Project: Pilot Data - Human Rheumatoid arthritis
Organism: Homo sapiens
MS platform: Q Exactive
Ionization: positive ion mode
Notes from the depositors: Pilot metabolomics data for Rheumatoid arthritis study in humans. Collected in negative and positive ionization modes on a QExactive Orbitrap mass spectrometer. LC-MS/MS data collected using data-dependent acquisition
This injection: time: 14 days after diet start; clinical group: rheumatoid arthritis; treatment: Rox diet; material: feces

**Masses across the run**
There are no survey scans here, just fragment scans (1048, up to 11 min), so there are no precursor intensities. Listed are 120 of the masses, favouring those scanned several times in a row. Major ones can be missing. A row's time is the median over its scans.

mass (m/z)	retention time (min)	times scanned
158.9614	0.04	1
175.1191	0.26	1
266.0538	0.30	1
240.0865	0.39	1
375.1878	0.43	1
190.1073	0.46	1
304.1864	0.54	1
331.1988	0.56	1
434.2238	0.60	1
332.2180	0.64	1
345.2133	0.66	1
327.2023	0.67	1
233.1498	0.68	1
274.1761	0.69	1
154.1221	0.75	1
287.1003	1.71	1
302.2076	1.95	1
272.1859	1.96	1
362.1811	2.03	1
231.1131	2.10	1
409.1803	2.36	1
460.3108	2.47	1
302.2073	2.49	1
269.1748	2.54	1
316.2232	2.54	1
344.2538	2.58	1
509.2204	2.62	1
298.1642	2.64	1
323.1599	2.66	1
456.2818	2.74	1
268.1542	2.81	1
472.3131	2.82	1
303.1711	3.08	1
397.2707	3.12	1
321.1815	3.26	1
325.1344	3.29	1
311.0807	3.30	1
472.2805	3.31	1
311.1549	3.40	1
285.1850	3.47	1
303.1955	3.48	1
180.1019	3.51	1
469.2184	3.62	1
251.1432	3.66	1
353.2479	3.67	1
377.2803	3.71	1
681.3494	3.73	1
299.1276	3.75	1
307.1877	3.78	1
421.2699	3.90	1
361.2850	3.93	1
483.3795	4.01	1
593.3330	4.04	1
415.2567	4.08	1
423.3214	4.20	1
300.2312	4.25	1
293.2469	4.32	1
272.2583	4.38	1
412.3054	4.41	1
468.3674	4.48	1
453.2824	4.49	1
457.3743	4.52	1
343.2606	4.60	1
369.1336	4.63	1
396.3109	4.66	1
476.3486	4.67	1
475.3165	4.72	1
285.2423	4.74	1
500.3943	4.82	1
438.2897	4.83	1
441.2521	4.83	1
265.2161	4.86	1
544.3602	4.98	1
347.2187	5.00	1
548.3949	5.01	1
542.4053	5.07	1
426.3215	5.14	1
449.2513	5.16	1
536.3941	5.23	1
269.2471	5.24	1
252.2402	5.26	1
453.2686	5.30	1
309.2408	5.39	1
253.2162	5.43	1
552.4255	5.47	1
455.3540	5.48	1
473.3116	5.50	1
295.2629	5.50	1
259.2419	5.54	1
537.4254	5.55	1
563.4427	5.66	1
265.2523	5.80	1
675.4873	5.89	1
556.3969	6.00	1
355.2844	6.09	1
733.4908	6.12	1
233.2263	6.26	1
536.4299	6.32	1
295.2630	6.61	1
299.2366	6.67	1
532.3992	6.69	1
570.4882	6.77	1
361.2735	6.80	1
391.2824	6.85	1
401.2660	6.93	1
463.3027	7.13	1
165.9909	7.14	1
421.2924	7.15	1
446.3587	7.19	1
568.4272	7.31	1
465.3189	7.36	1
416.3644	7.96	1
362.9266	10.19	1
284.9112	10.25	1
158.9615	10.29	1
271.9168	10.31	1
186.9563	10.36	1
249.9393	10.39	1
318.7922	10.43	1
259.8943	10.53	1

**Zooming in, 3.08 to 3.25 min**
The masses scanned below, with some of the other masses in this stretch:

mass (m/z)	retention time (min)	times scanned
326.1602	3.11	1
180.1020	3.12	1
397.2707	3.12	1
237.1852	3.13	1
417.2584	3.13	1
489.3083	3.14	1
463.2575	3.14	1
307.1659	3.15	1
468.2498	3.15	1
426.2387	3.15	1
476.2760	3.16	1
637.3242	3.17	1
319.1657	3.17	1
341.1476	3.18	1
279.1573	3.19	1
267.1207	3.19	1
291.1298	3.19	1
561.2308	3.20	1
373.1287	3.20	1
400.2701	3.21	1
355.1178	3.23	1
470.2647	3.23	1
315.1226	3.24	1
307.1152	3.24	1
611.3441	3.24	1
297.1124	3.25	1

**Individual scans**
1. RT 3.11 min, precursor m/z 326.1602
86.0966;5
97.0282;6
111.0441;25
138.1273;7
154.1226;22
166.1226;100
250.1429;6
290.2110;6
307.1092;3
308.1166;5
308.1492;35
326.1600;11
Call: Level 4: C16H23NO6 | [M+H]+.
Peaks: 86.0966 C5H12N+ | 97.0282 C5H5O2+ | 111.0441 C6H7O2+ | 138.1273 C9H16N+ | 154.1226 C9H16NO+ | 166.1226 C10H16NO+ | 250.1429 C14H20NO3+ (loss of C2H4O3) | 308.1492 C16H22NO5+ (loss of H2O) | 326.1600 C16H24NO6+ (precursor)

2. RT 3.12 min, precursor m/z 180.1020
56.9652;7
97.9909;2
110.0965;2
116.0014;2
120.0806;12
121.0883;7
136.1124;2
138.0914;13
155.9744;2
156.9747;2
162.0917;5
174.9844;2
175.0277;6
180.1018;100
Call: Composition C10H14NO2+; not identified further.
Peaks: 110.0965 C7H12N+ (loss of C3H2O2) | 120.0806 C8H10N+ (loss of C2H4O2) | 121.0883 C8H11N+• | 136.1124 C9H14N+ (loss of CO2) | 138.0914 C8H12NO+ (loss of C2H2O) | 162.0917 C10H12NO+ (loss of H2O) | 180.1018 C10H14NO2+ (precursor)

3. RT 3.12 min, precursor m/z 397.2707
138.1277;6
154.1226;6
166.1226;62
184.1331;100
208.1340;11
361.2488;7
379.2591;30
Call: By mass alone: 166.1226 C10H16NO+, 154.1226 C9H16NO+, 138.1277 C9H16N+. Tentative formulas, best first: C21H37N2O5+ 0.32.

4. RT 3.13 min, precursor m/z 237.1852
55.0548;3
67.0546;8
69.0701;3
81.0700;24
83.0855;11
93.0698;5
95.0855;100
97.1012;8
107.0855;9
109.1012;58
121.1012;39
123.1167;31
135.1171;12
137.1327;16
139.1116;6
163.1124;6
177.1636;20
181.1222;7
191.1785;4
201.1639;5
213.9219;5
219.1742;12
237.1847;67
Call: Composition C15H25O2+; not identified further.
Peaks: 67.0546 C5H7+ | 81.0700 C6H9+ | 83.0855 C6H11+ | 93.0698 C7H9+ | 95.0855 C7H11+ | 97.1012 C7H13+ | 107.0855 C8H11+ | 109.1012 C8H13+ | 121.1012 C9H13+ | 123.1167 C9H15+ | 135.1171 C10H15+ | 137.1327 C10H17+ | 139.1116 C9H15O+ (loss of C6H10O) | 163.1124 C11H15O+ (loss of C4H10O) | 177.1636 C13H21+ (loss of C2H4O2) | 181.1222 C11H17O2+ (loss of C4H8) | 201.1639 C15H21+ (loss of 2 H2O) | 219.1742 C15H23O+ (loss of H2O) | 237.1847 C15H25O2+ (precursor)

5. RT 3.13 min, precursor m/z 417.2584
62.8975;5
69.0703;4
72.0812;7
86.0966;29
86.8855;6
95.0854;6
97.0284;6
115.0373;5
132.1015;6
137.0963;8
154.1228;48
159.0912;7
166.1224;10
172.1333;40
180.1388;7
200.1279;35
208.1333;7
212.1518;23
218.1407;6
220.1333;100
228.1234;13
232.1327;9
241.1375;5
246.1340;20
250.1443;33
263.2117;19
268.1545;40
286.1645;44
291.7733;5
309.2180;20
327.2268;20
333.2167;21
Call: By mass alone: 172.1333 C9H18NO2+, 166.1224 C10H16NO+, 159.0912 C10H11N2+, 154.1228 C9H16NO+, 137.0963 C9H13O+, 132.1015 C6H14NO2+, 97.0284 C5H5O2+, 95.0854 C7H11+, 86.0966 C5H12N+, 72.0812 C4H10N+. Tentative formulas, best first: C20H37N2O7+ 0.16.

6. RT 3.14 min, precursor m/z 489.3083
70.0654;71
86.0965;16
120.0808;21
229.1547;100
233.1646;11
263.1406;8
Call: Composition C26H41N4O5+; not identified further. Likely class: Polypeptides.
Peaks: 70.0654 C4H8N+ | 86.0965 C5H12N+ | 120.0808 C8H10N+ | 229.1547 C11H21N2O3+ | 233.1646 C14H21N2O+

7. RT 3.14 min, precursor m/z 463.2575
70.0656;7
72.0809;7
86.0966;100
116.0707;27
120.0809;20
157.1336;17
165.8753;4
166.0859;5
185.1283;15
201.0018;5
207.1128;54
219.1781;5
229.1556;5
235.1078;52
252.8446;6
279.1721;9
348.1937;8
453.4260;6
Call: Likely formula C23H34N4O6 ([M+H]+, ion C23H35N4O6+). Likely class: Polypeptides.
Chance of each structure for C23H34N4O6 [M+H]+: CCC(C)C(NC(=O)C(Cc1ccccc1)NC(=O)C(N)CO)C(=O)N1CCCC1C(=O)O (in silico), p=0.07 | CC(C)CC(NC(=O)C(Cc1ccccc1)NC(=O)C(N)CO)C(=O)N1CCCC1C(=O)O (in silico), p=0.07 | none of these, p=0.86
Peaks: 70.0656 C4H8N+ | 72.0809 C4H10N+ | 86.0966 C5H12N+ | 116.0707 C5H10NO2+ | 120.0809 C8H10N+ | 157.1336 C8H17N2O+ | 166.0859 C9H12NO2+ | 185.1283 C9H17N2O2+ | 207.1128 C11H15N2O2+ | 229.1556 C11H21N2O3+ | 235.1078 C12H15N2O3+

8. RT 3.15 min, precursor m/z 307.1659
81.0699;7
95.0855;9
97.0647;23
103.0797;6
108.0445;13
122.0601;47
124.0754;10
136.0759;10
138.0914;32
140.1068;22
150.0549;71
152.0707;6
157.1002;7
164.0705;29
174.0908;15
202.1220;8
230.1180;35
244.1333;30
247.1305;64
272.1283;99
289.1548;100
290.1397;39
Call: Composition C16H23N2O4+; not identified further.
Peaks: 81.0699 C6H9+ | 95.0855 C7H11+ | 97.0647 C6H9O+ | 108.0445 C6H6NO+ | 122.0601 C7H8NO+ | 124.0754 C7H10NO+ | 136.0759 C8H10NO+ | 138.0914 C8H12NO+ | 140.1068 C8H14NO+ | 150.0549 C8H8NO2+ | 152.0707 C8H10NO2+ | 157.1002 C12H13+ | 164.0705 C9H10NO2+ | 174.0908 C11H12NO+ | 202.1220 C13H16NO+ | 230.1180 C14H16NO2+ (loss of C2H7NO2) | 244.1333 C15H18NO2+ (loss of CH5NO2) | 272.1283 C16H18NO3+ (loss of H2O + NH3) | 289.1548 C16H21N2O3+ (loss of H2O) | 290.1397 C16H20NO4+ (loss of NH3)

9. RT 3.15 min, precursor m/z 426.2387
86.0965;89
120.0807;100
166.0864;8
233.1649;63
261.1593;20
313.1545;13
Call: Likely formula C24H31N3O4 ([M+H]+, ion C24H32N3O4+). Likely class: Polypeptides.
Chance of each structure for C24H31N3O4 [M+H]+: Phe-Leu-Phe, CC(C)CC(NC(=O)C(N)Cc1ccccc1)C(=O)NC(Cc1ccccc1)C(=O)O, p=0.25 | Leu-Phe-Phe, CC(C)CC(N)C(=O)NC(Cc1ccccc1)C(=O)NC(Cc1ccccc1)C(=O)O, p=0.14 | Phe-Phe-Leu, CC(C)CC(NC(=O)C(Cc1ccccc1)NC(=O)C(N)Cc1ccccc1)C(=O)O, p=0.04 | Phe-Ile-Phe, CCC(C)C(NC(=O)C(N)Cc1ccccc1)C(=O)NC(Cc1ccccc1)C(=O)O, p=0.03 | none of these, p=0.54
Peaks: 86.0965 C5H12N+ | 120.0807 C8H10N+ | 166.0864 C9H12NO2+ | 233.1649 C14H21N2O+ | 261.1593 C15H21N2O2+ | 313.1545 C18H21N2O3+

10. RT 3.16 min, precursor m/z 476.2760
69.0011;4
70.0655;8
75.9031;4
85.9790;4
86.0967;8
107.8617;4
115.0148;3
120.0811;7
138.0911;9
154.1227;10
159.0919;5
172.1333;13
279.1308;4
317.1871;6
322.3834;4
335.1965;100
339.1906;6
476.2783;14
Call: Tentative composition C25H38N3O6+.
Peaks: 70.0655 C4H8N+ | 86.0967 C5H12N+ | 120.0811 C8H10N+ | 138.0911 C8H12NO+ | 154.1227 C9H16NO+ | 159.0919 C10H11N2+ | 172.1333 C9H18NO2+ | 317.1871 C18H25N2O3+ | 335.1965 C18H27N2O4+ | 339.1906 C17H27N2O5+ | 476.2783 C25H38N3O6+ (precursor)

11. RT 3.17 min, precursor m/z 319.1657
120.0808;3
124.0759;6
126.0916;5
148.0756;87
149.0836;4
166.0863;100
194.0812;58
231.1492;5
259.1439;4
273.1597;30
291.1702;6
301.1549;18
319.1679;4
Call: Likely formula C17H22N2O4 ([M+H]+, ion C17H23N2O4+).
Peaks: 124.0759 C7H10NO+ | 126.0916 C7H12NO+ | 148.0756 C9H10NO+ | 166.0863 C9H12NO2+ | 194.0812 C10H12NO3+ | 231.1492 C14H19N2O+ (loss of C3H4O3) | 259.1439 C15H19N2O2+ (loss of C2H4O2) | 273.1597 C16H21N2O2+ (loss of CH2O2) | 291.1702 C16H23N2O3+ (loss of CO) | 301.1549 C17H21N2O3+ (loss of H2O) | 319.1679 C17H23N2O4+ (precursor)

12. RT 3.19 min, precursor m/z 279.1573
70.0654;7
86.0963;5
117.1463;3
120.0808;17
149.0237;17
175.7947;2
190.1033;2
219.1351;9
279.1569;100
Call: By mass alone: 120.0808 C8H10N+, 86.0963 C5H12N+, 70.0654 C4H8N+.

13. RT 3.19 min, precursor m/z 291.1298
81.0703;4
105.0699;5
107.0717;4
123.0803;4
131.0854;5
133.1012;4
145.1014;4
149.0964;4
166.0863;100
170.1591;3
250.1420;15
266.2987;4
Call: Tentative formulas, best first: C10H19N4O6+ 0.46.

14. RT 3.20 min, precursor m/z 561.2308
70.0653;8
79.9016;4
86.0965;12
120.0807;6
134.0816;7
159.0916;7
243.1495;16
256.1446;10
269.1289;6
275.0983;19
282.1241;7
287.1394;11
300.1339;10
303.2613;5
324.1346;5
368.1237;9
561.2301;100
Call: By mass alone: 159.0916 C10H11N2+, 134.0816 C5H12NO3+, 120.0807 C8H10N+, 86.0965 C5H12N+, 70.0653 C4H8N+.

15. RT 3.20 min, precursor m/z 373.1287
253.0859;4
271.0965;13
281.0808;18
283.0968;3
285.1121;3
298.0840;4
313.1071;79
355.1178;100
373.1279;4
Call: Composition C20H21O7+; not identified further.
Peaks: 253.0859 C16H13O3+ | 271.0965 C16H15O4+ | 281.0808 C17H13O4+ (loss of C3H8O3) | 313.1071 C18H17O5+ (loss of C2H4O2) | 355.1178 C20H19O6+ (loss of H2O) | 373.1279 C20H21O7+ (precursor)

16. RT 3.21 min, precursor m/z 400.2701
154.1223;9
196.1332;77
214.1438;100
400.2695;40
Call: Tentative formulas, best first: C21H38NO6+ 0.81. If right, neutral C21H37NO6, [M+H]+. Under C21H38NO6+: fragment formulas: 214.1438 C11H20NO3+, 196.1332 C11H18NO2+, 154.1223 C9H16NO+.

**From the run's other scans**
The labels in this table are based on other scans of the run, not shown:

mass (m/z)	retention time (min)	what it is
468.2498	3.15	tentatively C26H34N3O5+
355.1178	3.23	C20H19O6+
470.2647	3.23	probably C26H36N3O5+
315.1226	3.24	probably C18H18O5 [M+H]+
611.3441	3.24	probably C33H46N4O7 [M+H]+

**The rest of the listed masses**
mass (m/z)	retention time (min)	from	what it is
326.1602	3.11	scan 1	probably C16H23NO6 [M+H]+
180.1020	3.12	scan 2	C10H14NO2+
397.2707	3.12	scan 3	unassigned
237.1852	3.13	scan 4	C15H25O2+
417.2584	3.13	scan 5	unassigned
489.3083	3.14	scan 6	C26H41N4O5+
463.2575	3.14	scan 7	probably C23H34N4O6 [M+H]+
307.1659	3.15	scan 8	C16H23N2O4+
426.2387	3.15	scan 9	probably C24H31N3O4 [M+H]+
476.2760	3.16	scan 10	tentatively C25H38N3O6+
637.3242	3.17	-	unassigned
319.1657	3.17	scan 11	probably C17H22N2O4 [M+H]+
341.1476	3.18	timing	probably [M+Na]+ of the molecule that gives 319.1657 (C17H22N2O4)
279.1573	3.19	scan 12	unassigned
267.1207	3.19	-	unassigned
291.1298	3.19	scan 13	unassigned
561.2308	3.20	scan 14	unassigned
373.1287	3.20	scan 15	C20H21O7+
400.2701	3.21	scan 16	unassigned
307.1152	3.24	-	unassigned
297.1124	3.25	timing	probably [M+H-H2O]+ of the molecule that gives 315.1226 (C18H18O5)

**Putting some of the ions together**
- At 3.17 min, 2 masses probably come from one molecule, C17H22N2O4: 319.1657 [M+H]+ and 341.1476 [M+Na]+.
- At 3.24 min, 2 masses probably come from one molecule, C18H18O5: 315.1226 [M+H]+ and 297.1124 [M+H-H2O]+.